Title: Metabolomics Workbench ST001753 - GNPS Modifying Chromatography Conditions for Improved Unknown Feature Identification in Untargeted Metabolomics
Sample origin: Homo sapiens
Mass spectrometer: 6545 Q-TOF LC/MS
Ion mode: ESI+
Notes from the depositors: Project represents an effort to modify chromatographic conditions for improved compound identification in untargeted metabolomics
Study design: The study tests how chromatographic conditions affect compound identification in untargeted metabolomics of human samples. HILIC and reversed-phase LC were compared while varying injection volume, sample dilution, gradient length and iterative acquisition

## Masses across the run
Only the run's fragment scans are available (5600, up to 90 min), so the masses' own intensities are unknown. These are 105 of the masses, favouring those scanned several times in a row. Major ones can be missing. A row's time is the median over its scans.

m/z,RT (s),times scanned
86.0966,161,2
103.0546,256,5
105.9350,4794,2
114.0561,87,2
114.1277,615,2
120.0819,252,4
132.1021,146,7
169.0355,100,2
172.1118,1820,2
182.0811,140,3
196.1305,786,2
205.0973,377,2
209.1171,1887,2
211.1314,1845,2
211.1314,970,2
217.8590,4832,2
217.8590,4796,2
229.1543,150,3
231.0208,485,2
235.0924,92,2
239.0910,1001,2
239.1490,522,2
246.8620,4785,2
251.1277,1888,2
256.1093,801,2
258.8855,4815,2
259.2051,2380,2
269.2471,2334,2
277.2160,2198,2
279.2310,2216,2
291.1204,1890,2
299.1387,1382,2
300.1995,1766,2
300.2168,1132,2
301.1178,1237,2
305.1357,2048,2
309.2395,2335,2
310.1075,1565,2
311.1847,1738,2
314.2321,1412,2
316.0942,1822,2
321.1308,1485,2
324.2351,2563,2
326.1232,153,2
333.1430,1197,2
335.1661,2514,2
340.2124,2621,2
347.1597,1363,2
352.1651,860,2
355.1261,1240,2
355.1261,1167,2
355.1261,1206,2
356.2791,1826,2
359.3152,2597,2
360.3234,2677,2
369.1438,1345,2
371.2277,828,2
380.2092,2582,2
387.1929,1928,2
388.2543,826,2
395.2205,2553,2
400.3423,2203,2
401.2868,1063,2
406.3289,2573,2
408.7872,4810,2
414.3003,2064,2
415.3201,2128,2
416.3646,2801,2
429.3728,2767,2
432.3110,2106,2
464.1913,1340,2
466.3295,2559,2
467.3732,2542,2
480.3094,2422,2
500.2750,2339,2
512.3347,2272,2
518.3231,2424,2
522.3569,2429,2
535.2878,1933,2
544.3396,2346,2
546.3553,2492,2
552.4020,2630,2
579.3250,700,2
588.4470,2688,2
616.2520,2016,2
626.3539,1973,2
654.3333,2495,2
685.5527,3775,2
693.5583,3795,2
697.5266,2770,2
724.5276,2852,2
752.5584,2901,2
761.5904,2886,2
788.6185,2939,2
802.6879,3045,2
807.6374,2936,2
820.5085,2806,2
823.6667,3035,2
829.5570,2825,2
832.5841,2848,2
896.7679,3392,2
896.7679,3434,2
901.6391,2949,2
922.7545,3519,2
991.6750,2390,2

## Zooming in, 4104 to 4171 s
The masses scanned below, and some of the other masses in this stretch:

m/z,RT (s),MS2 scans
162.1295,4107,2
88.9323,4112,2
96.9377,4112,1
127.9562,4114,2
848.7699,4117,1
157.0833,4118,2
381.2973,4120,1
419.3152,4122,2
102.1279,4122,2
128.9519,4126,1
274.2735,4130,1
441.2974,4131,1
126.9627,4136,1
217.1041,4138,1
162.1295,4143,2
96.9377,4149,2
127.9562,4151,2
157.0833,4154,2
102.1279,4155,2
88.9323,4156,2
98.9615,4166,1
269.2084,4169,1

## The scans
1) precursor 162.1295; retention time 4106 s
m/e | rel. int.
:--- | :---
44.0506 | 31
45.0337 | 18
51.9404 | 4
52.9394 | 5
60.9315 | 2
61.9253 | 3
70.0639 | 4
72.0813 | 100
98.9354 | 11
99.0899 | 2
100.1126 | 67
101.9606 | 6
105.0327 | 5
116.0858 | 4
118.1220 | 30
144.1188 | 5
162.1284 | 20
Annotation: By mass alone: 44.0506 C2H6N+. Formula: undetermined. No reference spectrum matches.

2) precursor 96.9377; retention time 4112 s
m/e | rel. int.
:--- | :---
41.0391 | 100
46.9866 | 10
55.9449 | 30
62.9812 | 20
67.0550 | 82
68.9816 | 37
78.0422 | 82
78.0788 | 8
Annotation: Formula: undetermined. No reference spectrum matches.

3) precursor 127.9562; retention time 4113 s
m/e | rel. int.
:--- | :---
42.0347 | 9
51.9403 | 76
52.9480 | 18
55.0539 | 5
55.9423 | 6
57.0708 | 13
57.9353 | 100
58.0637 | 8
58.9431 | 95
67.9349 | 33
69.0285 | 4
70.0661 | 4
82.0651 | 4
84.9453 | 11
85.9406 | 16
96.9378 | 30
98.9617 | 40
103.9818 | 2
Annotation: Likely inorganic or metal-containing ion.

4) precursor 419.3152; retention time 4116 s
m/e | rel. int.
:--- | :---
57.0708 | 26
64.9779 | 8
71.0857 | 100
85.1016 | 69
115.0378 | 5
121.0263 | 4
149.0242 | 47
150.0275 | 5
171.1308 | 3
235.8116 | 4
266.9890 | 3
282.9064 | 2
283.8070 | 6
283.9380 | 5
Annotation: Ranked ion formulas (unconfirmed): C26H43O4+ 0.81. If right, neutral C26H42O4, [M+H]+. If C26H43O4+: fragment formulas: 149.0242 C8H5O3+, 115.0378 C5H7O3+, 85.1016 C6H13+, 71.0857 C5H11+, 57.0708 C4H9+. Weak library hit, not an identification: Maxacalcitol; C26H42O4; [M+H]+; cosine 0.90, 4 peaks.

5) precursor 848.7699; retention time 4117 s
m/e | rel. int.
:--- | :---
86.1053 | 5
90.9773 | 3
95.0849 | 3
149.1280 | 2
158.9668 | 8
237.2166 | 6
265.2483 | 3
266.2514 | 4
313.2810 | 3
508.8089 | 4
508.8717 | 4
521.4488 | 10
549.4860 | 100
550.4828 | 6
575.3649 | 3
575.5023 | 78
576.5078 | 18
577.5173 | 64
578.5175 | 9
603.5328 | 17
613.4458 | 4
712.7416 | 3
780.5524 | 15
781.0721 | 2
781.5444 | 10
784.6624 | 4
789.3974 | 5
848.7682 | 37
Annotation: Lipid: TG 50:2 (C53H98O6, [M+NH4]+).
Assigned peaks: 549.4860 C35H65O4+; 550.4828 C34H64NO4+; 575.5023 C37H67O4+; 577.5173 C37H69O4+; 578.5175 C36H68NO4+; 603.5328 C39H71O4+; 848.7682 C53H102NO6+ (precursor)

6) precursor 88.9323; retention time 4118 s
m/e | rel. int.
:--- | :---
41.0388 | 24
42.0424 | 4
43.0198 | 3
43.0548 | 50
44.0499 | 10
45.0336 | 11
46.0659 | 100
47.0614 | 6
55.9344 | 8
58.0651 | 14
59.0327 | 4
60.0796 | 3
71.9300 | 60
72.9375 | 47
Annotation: Probably not a sample metabolite as such: iron adduct ion, FeHO2+.

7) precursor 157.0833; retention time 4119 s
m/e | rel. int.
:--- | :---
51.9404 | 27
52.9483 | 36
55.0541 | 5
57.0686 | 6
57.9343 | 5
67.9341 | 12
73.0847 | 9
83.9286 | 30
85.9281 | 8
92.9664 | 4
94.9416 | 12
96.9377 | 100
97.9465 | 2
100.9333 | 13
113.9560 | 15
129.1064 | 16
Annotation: Likely inorganic or metal-containing ion.

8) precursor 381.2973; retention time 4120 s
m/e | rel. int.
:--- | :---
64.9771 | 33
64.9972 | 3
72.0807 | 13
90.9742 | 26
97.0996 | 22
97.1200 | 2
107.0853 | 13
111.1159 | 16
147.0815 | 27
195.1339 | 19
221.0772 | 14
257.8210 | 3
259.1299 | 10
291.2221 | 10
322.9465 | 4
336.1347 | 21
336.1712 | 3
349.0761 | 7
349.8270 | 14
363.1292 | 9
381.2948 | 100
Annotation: By mass alone: 111.1159 C8H15+, 107.0853 C8H11+, 72.0807 C4H10N+. Formula: undetermined. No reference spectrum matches.

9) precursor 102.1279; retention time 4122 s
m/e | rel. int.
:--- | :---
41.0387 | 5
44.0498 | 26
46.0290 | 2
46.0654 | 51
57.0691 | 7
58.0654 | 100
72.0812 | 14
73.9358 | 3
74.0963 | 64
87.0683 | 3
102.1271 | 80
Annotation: Tentatively Triethylamine, CCN(CC)CC or a related isomer (C6H15N, [M+H]+). Likely class: Organonitrogen compounds.
Structure candidates for C6H15N [M+H]+, most likely first: 48% Triethylamine, CCN(CC)CC; 52% something else
Assigned peaks: 41.0387 C3H5+; 44.0498 C2H6N+ loss of C4H10; 46.0654 C2H8N+ loss of C4H8; 57.0691 C4H9+ loss of C2H7N; 58.0654 C3H8N+ loss of C3H8; 72.0812 C4H10N+ loss of C2H6; 74.0963 C4H12N+ loss of C2H4; 102.1271 C6H16N+ (precursor)

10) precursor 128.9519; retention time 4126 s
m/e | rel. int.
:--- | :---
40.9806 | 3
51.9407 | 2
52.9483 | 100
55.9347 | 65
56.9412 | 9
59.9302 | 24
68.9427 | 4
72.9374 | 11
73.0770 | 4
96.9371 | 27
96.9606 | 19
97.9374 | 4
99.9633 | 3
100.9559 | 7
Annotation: Likely inorganic or metal-containing ion.

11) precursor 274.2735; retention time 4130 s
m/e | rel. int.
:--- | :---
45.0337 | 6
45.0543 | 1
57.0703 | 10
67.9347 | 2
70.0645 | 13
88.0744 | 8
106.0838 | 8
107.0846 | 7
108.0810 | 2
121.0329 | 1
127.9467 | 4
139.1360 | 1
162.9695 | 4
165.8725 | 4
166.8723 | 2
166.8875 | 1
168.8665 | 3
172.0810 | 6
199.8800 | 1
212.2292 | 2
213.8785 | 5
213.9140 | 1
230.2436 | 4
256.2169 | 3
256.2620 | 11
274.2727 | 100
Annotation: Likely formula C16H35NO2 ([M+H]+, ion C16H36NO2+).
Structure candidates, most likely first: 38% Lauryldiethanolamine, CCCCCCCCCCCCN(CCO)CCO as [M+H]+; 6% Palmitic acid, CCCCCCCCCCCCCCCC(=O)O as [M+NH4]+; 56% something else
Assigned peaks: 45.0337 C2H5O+; 57.0703 C4H9+; 70.0645 C4H8N+; 88.0744 C4H10NO+; 107.0846 C8H11+; 256.2620 C16H34NO+ loss of H2O; 274.2727 C16H36NO2+ (precursor)

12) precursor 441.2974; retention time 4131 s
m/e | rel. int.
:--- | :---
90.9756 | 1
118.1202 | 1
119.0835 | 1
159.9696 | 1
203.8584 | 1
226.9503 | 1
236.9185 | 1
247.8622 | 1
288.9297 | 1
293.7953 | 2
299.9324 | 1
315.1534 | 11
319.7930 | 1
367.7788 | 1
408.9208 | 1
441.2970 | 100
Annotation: Best ion formula, uncertain: C26H42NaO4+.

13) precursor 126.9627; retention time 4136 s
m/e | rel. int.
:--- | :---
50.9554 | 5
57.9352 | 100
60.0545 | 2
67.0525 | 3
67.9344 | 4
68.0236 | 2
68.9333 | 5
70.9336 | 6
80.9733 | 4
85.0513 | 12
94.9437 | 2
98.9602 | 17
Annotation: Likely inorganic or metal-containing ion.

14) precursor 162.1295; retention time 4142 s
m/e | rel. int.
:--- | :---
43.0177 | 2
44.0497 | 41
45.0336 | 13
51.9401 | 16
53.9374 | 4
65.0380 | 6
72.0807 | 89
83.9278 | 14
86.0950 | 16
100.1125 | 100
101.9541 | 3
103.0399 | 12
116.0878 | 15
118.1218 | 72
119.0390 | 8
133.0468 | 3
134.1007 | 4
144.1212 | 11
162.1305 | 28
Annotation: Mass differences fit C2H6O to 116.0878. By mass alone: 72.0807 C4H10N+, 44.0497 C2H6N+. Formula: undetermined. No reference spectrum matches.

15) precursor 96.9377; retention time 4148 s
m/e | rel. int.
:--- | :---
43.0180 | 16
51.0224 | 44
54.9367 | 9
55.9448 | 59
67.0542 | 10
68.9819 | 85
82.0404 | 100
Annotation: Formula: undetermined. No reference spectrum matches.

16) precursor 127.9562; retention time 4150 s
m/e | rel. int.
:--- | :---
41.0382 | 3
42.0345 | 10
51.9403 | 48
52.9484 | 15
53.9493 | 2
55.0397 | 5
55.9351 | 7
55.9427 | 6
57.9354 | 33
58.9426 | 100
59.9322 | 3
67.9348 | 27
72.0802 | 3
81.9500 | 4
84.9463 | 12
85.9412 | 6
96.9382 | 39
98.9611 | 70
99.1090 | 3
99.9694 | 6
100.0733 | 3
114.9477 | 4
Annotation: Likely inorganic or metal-containing ion.

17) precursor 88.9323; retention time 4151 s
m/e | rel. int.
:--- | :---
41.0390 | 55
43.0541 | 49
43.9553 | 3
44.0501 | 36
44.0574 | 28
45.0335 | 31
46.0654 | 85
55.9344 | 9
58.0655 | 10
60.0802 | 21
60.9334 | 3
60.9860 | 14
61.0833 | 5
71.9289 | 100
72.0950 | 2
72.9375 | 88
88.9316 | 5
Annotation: Probably not a sample metabolite as such: iron adduct ion, FeHO2+.

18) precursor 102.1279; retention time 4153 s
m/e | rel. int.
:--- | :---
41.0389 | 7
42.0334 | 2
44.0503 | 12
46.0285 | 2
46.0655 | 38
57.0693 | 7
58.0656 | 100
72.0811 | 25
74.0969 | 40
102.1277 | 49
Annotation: Tentatively Triethylamine, CCN(CC)CC or a related isomer (C6H15N, [M+H]+). Likely class: Organonitrogen compounds.
Structure candidates for C6H15N [M+H]+, most likely first: 48% Triethylamine, CCN(CC)CC; 52% something else
Assigned peaks: 41.0389 C3H5+; 44.0503 C2H6N+ loss of C4H10; 46.0655 C2H8N+ loss of C4H8; 57.0693 C4H9+ loss of C2H7N; 58.0656 C3H8N+ loss of C3H8; 72.0811 C4H10N+ loss of C2H6; 74.0969 C4H12N+ loss of C2H4; 102.1277 C6H16N+ (precursor)

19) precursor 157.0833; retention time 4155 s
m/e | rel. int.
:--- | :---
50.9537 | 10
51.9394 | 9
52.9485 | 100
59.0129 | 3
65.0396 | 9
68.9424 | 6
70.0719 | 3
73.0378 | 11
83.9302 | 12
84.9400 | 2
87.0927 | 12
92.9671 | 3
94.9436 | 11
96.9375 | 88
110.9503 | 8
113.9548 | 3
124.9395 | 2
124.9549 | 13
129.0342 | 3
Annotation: Likely inorganic or metal-containing ion.

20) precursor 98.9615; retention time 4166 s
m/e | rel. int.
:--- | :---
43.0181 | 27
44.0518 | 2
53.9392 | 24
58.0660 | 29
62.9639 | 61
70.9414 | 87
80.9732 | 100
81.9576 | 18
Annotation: Likely inorganic or metal-containing ion.

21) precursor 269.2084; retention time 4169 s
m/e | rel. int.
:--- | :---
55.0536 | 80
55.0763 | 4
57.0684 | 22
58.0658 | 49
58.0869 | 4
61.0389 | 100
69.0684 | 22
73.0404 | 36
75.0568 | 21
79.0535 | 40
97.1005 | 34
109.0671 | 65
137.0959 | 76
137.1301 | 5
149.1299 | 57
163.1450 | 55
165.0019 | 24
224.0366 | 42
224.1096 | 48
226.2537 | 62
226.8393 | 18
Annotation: By mass alone: 97.1005 C7H13+, 58.0658 C3H8N+, 55.0536 C4H7+. Formula: undetermined. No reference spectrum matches.

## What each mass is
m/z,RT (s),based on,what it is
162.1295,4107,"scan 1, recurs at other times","unlabelled (perhaps background, or a peak's tail)"
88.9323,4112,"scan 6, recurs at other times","probably an iron adduct ion (perhaps background, or a peak's tail)"
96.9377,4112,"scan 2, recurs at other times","unlabelled (perhaps background, or a peak's tail)"
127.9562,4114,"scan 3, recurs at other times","probably an inorganic or metal-containing ion (perhaps background, or a peak's tail)"
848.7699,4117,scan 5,"TG 50:2, C53H98O6 [M+NH4]+"
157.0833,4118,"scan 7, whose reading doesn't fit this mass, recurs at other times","unlabelled (perhaps background, or a peak's tail)"
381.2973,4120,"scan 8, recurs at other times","unlabelled (perhaps background, or a peak's tail)"
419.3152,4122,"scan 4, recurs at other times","unlabelled (perhaps background, or a peak's tail)"
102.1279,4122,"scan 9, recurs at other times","tentatively Triethylamine or an isomer, C6H15N [M+H]+, usually a lab contaminant (perhaps background, or a peak's tail)"
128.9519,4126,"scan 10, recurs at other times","probably an inorganic or metal-containing ion (perhaps background, or a peak's tail)"
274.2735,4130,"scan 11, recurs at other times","probably C16H35NO2 [M+H]+ (perhaps background, or a peak's tail)"
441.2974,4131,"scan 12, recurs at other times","tentatively C26H42NaO4+ (perhaps background, or a peak's tail)"
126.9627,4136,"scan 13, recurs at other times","probably an inorganic or metal-containing ion (perhaps background, or a peak's tail)"
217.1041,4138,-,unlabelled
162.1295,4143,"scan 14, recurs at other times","unlabelled (perhaps background, or a peak's tail)"
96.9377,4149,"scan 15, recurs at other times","unlabelled (perhaps background, or a peak's tail)"
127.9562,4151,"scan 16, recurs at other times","probably an inorganic or metal-containing ion (perhaps background, or a peak's tail)"
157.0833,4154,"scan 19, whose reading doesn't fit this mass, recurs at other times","unlabelled (perhaps background, or a peak's tail)"
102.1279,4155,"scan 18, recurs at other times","tentatively Triethylamine or an isomer, C6H15N [M+H]+, usually a lab contaminant (perhaps background, or a peak's tail)"
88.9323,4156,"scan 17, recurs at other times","probably an iron adduct ion (perhaps background, or a peak's tail)"
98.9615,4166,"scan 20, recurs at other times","probably an inorganic or metal-containing ion (perhaps background, or a peak's tail)"
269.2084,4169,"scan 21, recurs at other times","unlabelled (perhaps background, or a peak's tail)"